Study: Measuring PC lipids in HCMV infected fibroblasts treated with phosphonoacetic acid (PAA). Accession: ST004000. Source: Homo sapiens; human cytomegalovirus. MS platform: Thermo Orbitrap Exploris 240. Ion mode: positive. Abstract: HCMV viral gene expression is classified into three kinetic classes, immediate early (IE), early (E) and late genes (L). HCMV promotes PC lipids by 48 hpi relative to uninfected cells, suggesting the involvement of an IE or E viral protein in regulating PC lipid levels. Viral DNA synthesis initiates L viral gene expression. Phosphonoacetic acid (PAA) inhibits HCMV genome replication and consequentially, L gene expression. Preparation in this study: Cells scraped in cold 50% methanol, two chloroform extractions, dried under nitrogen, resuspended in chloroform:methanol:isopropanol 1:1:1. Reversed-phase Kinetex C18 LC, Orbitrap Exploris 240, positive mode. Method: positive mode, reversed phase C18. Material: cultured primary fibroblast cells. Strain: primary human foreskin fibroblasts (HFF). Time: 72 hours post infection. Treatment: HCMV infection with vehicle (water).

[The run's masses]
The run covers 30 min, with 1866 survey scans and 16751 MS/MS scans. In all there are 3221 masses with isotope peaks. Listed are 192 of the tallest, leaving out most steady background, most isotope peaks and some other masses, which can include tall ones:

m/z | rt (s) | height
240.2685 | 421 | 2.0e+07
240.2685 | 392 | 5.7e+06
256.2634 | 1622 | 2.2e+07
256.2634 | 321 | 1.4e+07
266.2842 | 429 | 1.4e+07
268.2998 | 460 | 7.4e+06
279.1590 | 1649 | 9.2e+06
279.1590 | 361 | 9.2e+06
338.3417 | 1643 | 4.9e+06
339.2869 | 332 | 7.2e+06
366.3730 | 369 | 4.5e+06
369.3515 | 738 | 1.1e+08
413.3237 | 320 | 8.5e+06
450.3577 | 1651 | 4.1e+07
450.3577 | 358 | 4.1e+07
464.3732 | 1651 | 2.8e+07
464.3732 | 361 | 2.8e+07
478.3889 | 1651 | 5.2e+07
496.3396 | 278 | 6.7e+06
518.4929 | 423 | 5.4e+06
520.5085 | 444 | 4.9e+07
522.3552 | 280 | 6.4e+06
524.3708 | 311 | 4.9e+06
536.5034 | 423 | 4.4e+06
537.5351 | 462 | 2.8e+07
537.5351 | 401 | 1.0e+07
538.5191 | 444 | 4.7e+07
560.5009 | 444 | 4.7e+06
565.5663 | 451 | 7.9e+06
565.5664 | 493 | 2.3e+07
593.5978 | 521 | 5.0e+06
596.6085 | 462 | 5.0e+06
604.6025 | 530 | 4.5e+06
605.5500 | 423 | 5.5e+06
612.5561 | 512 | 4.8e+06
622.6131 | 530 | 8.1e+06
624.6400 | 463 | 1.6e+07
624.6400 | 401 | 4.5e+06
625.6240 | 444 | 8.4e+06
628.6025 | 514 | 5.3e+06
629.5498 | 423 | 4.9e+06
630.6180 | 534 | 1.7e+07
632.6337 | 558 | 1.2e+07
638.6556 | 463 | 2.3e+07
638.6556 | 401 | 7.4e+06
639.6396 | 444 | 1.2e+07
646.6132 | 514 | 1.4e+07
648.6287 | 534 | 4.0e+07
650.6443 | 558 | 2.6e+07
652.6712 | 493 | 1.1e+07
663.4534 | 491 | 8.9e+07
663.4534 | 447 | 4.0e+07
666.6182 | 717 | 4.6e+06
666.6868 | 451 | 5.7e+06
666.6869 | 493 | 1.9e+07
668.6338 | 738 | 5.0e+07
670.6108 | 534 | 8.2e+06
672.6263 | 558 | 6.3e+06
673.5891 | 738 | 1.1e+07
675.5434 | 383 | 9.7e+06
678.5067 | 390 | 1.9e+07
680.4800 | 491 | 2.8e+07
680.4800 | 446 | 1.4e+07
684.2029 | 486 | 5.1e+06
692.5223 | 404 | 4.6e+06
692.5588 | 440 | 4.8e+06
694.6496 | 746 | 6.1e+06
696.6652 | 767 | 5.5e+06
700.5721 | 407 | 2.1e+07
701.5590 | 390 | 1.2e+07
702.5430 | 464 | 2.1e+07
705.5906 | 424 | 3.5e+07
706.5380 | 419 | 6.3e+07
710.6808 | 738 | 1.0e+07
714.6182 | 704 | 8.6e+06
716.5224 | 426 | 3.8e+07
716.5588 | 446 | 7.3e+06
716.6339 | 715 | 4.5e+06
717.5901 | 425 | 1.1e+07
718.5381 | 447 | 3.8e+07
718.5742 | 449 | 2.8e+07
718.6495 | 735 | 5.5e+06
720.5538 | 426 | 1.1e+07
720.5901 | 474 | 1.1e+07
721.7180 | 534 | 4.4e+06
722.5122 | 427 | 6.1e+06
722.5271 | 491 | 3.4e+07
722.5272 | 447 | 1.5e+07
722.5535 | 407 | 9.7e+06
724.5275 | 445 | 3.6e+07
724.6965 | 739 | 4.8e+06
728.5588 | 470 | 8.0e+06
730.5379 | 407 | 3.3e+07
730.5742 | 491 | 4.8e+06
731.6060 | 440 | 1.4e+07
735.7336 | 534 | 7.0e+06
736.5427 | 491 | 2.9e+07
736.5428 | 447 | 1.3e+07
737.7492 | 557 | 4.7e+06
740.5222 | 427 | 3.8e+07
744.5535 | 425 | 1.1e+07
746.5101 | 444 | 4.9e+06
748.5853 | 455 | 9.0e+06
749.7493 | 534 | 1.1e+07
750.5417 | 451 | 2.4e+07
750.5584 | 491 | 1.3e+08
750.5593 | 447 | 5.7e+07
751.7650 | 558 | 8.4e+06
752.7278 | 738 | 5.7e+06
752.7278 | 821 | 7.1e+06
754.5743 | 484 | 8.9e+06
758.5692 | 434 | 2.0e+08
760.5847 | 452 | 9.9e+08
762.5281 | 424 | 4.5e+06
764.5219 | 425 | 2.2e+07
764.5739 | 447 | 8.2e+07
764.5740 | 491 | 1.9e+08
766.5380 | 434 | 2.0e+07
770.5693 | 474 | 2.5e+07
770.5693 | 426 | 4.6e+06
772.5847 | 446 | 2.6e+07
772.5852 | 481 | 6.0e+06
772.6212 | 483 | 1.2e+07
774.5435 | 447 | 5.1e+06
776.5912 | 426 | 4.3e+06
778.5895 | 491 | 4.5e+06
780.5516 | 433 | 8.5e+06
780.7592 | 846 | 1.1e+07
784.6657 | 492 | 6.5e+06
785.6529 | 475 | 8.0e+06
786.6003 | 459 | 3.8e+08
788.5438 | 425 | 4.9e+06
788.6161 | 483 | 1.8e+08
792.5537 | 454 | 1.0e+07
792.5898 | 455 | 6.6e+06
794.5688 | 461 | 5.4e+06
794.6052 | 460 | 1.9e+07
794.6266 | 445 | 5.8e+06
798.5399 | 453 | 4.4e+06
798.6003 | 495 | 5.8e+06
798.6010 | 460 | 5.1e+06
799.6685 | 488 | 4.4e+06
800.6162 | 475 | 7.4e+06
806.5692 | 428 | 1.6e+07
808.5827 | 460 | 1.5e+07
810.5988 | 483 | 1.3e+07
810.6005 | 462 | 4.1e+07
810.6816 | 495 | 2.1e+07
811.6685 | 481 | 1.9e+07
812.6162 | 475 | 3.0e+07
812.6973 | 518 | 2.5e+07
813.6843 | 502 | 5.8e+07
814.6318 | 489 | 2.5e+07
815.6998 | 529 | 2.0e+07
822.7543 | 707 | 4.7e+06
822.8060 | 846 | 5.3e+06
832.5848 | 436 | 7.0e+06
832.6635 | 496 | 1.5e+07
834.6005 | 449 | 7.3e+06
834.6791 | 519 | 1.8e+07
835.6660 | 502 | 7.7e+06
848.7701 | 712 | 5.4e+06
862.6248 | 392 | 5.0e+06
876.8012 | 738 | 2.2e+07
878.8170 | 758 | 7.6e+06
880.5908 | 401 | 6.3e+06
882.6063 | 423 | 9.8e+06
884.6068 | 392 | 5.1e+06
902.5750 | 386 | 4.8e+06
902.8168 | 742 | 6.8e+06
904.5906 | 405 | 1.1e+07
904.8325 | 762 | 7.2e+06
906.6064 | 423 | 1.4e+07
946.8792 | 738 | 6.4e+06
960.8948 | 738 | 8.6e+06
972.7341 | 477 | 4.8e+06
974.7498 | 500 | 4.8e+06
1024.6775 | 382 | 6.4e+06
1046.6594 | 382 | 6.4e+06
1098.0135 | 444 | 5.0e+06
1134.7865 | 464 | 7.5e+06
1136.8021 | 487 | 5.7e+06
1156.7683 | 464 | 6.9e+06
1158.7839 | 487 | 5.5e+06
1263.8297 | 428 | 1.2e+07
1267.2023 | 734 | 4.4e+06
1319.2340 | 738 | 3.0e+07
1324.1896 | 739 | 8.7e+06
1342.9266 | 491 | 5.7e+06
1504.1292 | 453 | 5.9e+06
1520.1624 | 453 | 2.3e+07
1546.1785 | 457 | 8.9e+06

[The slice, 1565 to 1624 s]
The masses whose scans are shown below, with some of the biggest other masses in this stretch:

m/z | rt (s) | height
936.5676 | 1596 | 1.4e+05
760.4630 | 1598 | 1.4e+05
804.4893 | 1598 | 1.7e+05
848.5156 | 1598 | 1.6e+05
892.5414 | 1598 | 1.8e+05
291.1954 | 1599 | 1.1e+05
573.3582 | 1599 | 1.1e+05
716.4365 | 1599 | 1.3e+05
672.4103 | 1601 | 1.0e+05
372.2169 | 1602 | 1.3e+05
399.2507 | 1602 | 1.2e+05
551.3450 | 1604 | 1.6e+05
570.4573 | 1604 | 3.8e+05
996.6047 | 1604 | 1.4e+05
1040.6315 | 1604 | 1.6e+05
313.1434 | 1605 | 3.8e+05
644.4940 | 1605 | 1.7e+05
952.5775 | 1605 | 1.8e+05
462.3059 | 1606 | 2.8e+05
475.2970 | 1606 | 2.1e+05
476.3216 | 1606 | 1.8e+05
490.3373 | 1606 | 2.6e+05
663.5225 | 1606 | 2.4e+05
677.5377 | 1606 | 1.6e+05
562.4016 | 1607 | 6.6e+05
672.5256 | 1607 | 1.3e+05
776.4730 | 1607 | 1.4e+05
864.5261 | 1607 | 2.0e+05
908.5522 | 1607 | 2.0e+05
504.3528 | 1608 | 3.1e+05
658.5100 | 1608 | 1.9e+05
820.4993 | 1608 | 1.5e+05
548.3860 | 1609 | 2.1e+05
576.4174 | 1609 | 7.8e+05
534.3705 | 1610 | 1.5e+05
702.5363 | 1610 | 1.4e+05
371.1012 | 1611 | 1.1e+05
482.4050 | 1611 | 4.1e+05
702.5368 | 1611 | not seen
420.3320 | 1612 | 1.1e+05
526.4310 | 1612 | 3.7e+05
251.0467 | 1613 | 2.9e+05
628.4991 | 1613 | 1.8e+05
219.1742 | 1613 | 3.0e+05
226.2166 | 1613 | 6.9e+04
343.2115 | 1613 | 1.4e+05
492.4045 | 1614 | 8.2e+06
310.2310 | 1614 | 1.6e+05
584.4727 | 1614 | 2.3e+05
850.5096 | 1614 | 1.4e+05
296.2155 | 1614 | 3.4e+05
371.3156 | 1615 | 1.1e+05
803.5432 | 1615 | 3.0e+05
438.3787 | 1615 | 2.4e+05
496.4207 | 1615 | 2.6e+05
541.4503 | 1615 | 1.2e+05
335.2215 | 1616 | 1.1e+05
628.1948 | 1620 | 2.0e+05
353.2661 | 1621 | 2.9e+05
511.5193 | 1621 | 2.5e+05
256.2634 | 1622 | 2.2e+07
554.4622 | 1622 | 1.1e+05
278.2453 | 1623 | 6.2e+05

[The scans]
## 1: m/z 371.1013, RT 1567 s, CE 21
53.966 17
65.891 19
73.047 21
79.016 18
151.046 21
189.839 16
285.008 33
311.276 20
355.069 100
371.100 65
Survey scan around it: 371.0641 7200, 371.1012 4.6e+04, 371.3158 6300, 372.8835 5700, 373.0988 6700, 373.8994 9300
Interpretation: Likely siloxane background ion. A better scan would help confirm this.

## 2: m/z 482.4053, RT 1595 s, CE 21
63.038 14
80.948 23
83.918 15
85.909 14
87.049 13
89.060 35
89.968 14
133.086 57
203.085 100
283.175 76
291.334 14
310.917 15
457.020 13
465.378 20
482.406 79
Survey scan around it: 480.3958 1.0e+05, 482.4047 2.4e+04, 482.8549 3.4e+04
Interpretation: Ion formula C25H56NO7+; adduct and structure open. A better scan would help confirm this. The spectrum may be mixed.

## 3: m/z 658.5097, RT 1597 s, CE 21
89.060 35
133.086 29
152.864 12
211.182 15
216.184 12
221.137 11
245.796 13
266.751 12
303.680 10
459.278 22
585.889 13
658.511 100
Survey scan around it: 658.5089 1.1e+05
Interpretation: Best ion formula, uncertain: C33H72NO11+.

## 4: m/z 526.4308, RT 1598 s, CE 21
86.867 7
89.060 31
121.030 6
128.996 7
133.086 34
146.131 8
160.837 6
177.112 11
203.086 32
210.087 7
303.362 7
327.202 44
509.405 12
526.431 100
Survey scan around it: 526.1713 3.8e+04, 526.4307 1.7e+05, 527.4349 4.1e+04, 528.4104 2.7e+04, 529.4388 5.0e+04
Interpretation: C27H60NO8+; most likely C27H56O8 as [M+NH4]+. No structure assigned. A better scan would help confirm this.
Annotated peaks: 526.431 precursor | 509.405 C27H57O8+ | 327.202 C14H31O8+
Possible structures for C27H56O8 [M+NH4]+ (probability): 0.09 CCCCCCCCCCCC(C)OCCOCCOCCOCCOCCOCCOCCO (in silico) | 0.09 CCCCCCCCCCCCCOCCOCCOCCOCCOCCOCCOCCO | 0.03 CCCCC(CCCC)(CCCC)OCCOCCOCCOCCOCCOCCOCCO | 0.79 something else

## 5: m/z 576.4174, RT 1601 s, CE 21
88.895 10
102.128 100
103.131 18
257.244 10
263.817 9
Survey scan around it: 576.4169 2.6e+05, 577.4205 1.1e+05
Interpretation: Formula candidates: C34H59NO4P+ 0.17.

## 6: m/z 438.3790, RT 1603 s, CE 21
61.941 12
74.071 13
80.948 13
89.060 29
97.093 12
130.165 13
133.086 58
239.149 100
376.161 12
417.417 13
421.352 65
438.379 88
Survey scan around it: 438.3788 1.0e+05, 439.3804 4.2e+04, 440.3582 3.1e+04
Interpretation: C23H52NO6+; most likely C23H48O6 as [M+NH4]+. No structure assigned. Class: Organooxygen compounds.
Annotated peaks: 438.379 precursor | 421.352 C23H49O6+ | 239.149 C10H23O6+
Possible structures for C23H48O6 [M+NH4]+ (probability): 0.25 2-[2-[2-[2-(2-tridecoxyethoxy)ethoxy]ethoxy]ethoxy]ethanol, CCCCCCCCCCCCCOCCOCCOCCOCCOCCO | 0.75 something else

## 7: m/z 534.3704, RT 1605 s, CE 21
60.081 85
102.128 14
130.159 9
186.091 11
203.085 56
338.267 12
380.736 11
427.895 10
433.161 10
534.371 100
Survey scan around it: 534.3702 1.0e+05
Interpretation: Not annotated.

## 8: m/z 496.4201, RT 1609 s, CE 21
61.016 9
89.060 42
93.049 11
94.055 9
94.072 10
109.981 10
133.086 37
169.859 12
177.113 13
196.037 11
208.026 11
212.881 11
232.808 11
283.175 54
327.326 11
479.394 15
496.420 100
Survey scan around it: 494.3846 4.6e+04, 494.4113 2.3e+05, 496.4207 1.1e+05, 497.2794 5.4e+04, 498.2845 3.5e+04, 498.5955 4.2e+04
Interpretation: C26H58NO7+; most likely C26H54O7 as [M+NH4]+. No structure assigned. A better scan would help confirm this.
Annotated peaks: 496.420 precursor | 479.394 C26H55O7+ | 283.175 C12H27O7+
Possible structures for C26H54O7 [M+NH4]+ (probability): 0.28 3,6,9,12,15,18-Hexaoxadotriacontan-1-ol, CCCCCCCCCCCCCCOCCOCCOCCOCCOCCOCCO | 0.05 CCCCCCCCCCCCC(C)OCCOCCOCCOCCOCCOCCO (in silico) | 0.67 something else

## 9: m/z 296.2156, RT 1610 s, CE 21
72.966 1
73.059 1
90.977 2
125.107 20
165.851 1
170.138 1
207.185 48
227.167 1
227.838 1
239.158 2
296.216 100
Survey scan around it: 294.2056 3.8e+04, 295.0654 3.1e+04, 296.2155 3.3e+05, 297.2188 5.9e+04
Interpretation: Best ion formula, uncertain: C16H30N3S+.
Annotated peaks: 296.216 precursor | 207.185 C13H23N2+ | 125.107 C7H13N2+

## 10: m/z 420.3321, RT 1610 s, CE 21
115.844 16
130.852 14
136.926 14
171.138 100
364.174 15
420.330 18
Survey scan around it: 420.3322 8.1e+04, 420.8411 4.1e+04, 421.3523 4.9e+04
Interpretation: Best ion formula, uncertain: C22H46NO6+.
Annotated peaks: 420.330 precursor | 171.138 C10H19O2+
Possible structures for C22H42O6 [M+NH4]+ (probability): 0.14 Triethylene glycol bis(2-ethylhexanoate), CCCCC(CC)C(=O)OCCOCCOCCOC(=O)C(CC)CCCC | 0.86 something else

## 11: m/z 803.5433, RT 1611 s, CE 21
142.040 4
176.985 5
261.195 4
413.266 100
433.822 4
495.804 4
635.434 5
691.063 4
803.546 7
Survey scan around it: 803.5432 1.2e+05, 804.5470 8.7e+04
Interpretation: Best ion formula, uncertain: C48H76NaO8+. Class: Steroids and steroid derivatives.
Annotated peaks: 803.546 precursor | 413.266 C24H38NaO4+

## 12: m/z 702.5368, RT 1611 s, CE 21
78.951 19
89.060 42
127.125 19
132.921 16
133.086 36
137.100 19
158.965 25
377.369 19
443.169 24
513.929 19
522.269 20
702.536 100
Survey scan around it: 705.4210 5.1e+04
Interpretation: Ion formula C35H76NO12+; adduct and structure open. A better scan would help confirm this.

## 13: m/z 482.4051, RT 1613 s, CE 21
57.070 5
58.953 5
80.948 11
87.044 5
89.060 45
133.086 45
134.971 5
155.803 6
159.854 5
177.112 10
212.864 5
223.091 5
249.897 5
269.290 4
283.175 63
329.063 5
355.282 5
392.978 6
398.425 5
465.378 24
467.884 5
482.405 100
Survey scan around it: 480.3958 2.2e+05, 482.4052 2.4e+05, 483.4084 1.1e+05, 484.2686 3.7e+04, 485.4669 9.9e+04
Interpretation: C25H56NO7+; most likely C25H52O7 as [M+NH4]+. No structure assigned.
Annotated peaks: 482.405 precursor | 465.378 C25H53O7+ | 283.175 C12H27O7+ | 87.044 C4H7O2+ | 57.070 C4H9+
Possible structures for C25H52O7 [M+NH4]+ (probability): 0.22 CCCCCCCCCCCCCOCCOCCOCCOCCOCCOCCO | 0.10 CCCCCCCCCCCC(C)OCCOCCOCCOCCOCCOCCO (in silico) | 0.68 something else

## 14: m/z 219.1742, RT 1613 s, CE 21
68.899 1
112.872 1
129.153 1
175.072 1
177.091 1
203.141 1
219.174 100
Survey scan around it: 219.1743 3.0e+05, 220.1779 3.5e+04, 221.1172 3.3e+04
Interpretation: Best ion formula, uncertain: C15H23O+. A better scan would help confirm this.

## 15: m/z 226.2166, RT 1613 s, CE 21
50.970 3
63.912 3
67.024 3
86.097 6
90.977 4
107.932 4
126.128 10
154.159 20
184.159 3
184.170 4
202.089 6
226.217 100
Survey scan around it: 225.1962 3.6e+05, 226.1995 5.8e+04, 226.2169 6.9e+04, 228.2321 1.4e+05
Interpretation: Ion formula C14H28NO+; adduct and structure open. A better scan would help confirm this.
Annotated peaks: 226.217 precursor | 184.170 C11H22NO+ | 154.159 C10H20N+ | 126.128 C8H16N+ | 86.097 C5H12N+

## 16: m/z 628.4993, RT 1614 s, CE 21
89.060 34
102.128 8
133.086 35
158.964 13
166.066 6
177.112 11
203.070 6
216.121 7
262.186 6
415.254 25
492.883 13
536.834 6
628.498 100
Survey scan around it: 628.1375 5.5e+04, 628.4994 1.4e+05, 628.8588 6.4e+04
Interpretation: Best ion formula, uncertain: C32H70NO10+.
Annotated peaks: 628.498 precursor | 415.254 C18H39O10+ | 203.070 C12H11O3+ | 177.112 C8H17O4+ | 133.086 C6H13O3+ | 89.060 C4H9O2+

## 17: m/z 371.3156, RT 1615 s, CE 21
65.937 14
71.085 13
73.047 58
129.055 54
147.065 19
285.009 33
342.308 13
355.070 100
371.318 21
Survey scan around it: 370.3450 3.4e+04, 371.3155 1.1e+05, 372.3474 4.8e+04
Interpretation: Likely siloxane background ion.

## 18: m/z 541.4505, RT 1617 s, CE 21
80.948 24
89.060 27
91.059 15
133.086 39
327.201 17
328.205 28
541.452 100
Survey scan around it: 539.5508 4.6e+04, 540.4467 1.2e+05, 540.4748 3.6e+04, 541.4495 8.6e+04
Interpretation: Tentatively CCCCCCCCCCCCCCOCCOCCOCCOCCOCCOCCOCCO or a related isomer (C28H58O8, [M+NH4]+). Class: Organooxygen compounds. What was isolated is the M+1 isotope of that ion.

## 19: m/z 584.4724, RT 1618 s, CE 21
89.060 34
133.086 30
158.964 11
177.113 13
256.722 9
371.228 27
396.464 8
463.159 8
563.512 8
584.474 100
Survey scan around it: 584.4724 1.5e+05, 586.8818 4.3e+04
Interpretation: Tentatively CCCCCCCCCCCCCCOCCOCCOCCOCCOCCOCCOCCOCCO or a related isomer (C30H62O9, [M+NH4]+).
Annotated peaks: 584.474 precursor | 371.228 C16H35O9+ | 177.113 C8H17O4+ | 133.086 C6H13O3+ | 89.060 C4H9O2+
Possible structures for C30H62O9 [M+NH4]+ (probability): 0.49 CCCCCCCCCCCCCCOCCOCCOCCOCCOCCOCCOCCOCCO | 0.51 something else

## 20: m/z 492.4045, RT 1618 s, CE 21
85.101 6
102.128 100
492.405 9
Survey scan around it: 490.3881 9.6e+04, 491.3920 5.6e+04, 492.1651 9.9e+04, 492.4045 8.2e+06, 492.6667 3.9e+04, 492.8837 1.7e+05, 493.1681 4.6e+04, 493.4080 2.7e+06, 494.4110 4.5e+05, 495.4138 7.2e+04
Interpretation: [M+H]+ of C30H53NO4; best candidate, uncertain: CCCCCCNC(=O)CCC(C)C1CCC2C3C(O)CC4CC(O)CCC4(C)C3CC(O)C12C.
Annotated peaks: 492.405 precursor | 102.128 C6H16N+ | 85.101 C6H13+
Possible structures for C30H53NO4 [M+H]+ (probability): 0.51 CCCCCCNC(=O)CCC(C)C1CCC2C3C(O)CC4CC(O)CCC4(C)C3CC(O)C12C | 0.04 CCCCCCNC(=O)CCC(C)C1CCC2C3C(O)C(O)C4CC(O)CCC4(C)C3CCC12C (in silico) | 0.45 something else

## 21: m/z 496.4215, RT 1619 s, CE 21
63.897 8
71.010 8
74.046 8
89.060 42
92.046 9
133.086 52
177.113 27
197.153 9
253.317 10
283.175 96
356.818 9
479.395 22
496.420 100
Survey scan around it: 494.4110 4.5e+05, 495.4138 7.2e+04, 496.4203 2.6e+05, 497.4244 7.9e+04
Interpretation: C26H58NO7+; most likely C26H54O7 as [M+NH4]+. No structure assigned.
Annotated peaks: 496.420 precursor | 479.395 C26H55O7+ | 283.175 C12H27O7+ | 197.153 C12H21O2+

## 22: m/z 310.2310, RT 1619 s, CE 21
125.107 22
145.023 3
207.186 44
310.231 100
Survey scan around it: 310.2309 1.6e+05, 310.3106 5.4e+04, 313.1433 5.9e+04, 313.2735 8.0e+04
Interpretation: Best ion formula, uncertain: C17H32N3S+.
Annotated peaks: 310.231 precursor | 207.186 C13H23N2+ | 125.107 C7H13N2+
Possible structures for C17H31N3S [M+H]+ (probability): 0.14 N,N'-dicyclohexylthiomorpholine-4-carboximidamide, C1CCC(N=C(NC2CCCCC2)N2CCSCC2)CC1 | 0.86 something else

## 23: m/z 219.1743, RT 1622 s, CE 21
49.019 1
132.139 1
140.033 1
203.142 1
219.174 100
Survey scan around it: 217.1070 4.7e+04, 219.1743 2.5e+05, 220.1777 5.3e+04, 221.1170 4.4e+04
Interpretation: Best ion formula, uncertain: C15H23O+.

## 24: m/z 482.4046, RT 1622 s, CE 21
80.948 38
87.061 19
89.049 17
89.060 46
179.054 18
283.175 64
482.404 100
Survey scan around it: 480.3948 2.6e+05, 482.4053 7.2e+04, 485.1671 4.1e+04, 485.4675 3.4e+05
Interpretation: C25H56NO7+; most likely C25H52O7 as [M+NH4]+. No structure assigned. A better scan would help confirm this.
Annotated peaks: 482.404 precursor | 283.175 C12H27O7+
Possible structures for C25H52O7 [M+NH4]+ (probability): 0.25 CCCCCCCCCCCCCOCCOCCOCCOCCOCCOCCO | 0.05 CCCCCCCCCCCC(C)OCCOCCOCCOCCOCCOCCO (in silico) | 0.70 something else

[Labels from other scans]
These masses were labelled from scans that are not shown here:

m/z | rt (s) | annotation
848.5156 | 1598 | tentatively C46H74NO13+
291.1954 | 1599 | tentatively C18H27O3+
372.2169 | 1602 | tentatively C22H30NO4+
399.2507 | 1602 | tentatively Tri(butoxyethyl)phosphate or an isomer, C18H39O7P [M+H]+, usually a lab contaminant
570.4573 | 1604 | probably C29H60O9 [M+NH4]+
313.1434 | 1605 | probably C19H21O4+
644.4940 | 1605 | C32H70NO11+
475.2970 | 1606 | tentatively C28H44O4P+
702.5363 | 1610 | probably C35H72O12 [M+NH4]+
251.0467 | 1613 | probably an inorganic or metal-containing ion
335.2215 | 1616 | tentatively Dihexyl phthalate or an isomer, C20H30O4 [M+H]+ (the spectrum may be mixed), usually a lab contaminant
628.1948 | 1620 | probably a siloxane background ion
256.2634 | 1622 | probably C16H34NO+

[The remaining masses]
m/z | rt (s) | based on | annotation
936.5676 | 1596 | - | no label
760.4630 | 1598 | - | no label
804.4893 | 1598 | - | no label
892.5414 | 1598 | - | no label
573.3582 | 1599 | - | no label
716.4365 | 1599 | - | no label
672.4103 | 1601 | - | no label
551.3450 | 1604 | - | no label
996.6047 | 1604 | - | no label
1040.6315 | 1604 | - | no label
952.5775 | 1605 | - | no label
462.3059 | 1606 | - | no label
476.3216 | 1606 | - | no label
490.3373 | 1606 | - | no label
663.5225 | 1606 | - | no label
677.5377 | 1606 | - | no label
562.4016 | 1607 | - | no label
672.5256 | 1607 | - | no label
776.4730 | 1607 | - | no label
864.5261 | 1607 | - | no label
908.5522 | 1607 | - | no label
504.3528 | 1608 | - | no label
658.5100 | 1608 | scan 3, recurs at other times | tentatively C33H72NO11+ (perhaps background, or a peak's tail)
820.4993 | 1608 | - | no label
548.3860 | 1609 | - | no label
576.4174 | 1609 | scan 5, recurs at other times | no label (perhaps background, or a peak's tail)
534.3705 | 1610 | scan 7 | no label
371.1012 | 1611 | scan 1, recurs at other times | probably a siloxane background ion (perhaps background, or a peak's tail)
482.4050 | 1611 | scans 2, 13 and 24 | probably C25H52O7 [M+NH4]+
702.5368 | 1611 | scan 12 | probably C35H76NO12+ (not in the survey scan, so doubtful)
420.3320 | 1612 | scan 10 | tentatively C22H46NO6+
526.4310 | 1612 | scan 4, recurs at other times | probably C27H56O8 [M+NH4]+ (perhaps background, or a peak's tail)
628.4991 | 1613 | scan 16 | tentatively C32H70NO10+
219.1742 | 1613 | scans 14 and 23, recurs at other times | tentatively C15H23O+ (perhaps background, or a peak's tail)
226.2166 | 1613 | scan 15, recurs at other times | probably C14H28NO+ (perhaps background, or a peak's tail)
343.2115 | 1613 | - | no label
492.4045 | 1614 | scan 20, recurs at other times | tentatively CCCCCCNC(=O)CCC(C)C1CCC2C3C(O)CC4CC(O)CCC4(C)C3CC(O)C12C, C30H53NO4 [M+H]+ (perhaps background, or a peak's tail)
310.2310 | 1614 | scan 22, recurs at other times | tentatively C17H32N3S+ (perhaps background, or a peak's tail)
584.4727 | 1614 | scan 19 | tentatively CCCCCCCCCCCCCCOCCOCCOCCOCCOCCOCCOCCOCCO or an isomer, C30H62O9 [M+NH4]+, usually a lab contaminant
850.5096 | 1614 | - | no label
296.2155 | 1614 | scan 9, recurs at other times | tentatively C16H30N3S+ (perhaps background, or a peak's tail)
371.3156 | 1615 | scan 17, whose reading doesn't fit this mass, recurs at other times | no label (perhaps background, or a peak's tail)
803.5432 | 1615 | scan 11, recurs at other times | tentatively C48H76NaO8+ (perhaps background, or a peak's tail)
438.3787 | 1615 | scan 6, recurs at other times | probably C23H48O6 [M+NH4]+ (perhaps background, or a peak's tail)
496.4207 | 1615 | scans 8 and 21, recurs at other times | probably C26H54O7 [M+NH4]+ (perhaps background, or a peak's tail)
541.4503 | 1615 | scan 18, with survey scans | probably an isotope peak of 540.4467
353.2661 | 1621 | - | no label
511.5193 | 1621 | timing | probably [2M+H]+ of the molecule that gives 256.2634 (C16H33NO)
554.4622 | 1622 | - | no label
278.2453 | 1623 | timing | probably [M+Na]+ of the molecule that gives 256.2634 (C16H33NO)

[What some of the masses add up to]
- At 1622 s, 3 masses probably come from one molecule, C16H33NO: 256.2634 [M+H]+, 278.2453 [M+Na]+ and 511.5193 [2M+H]+.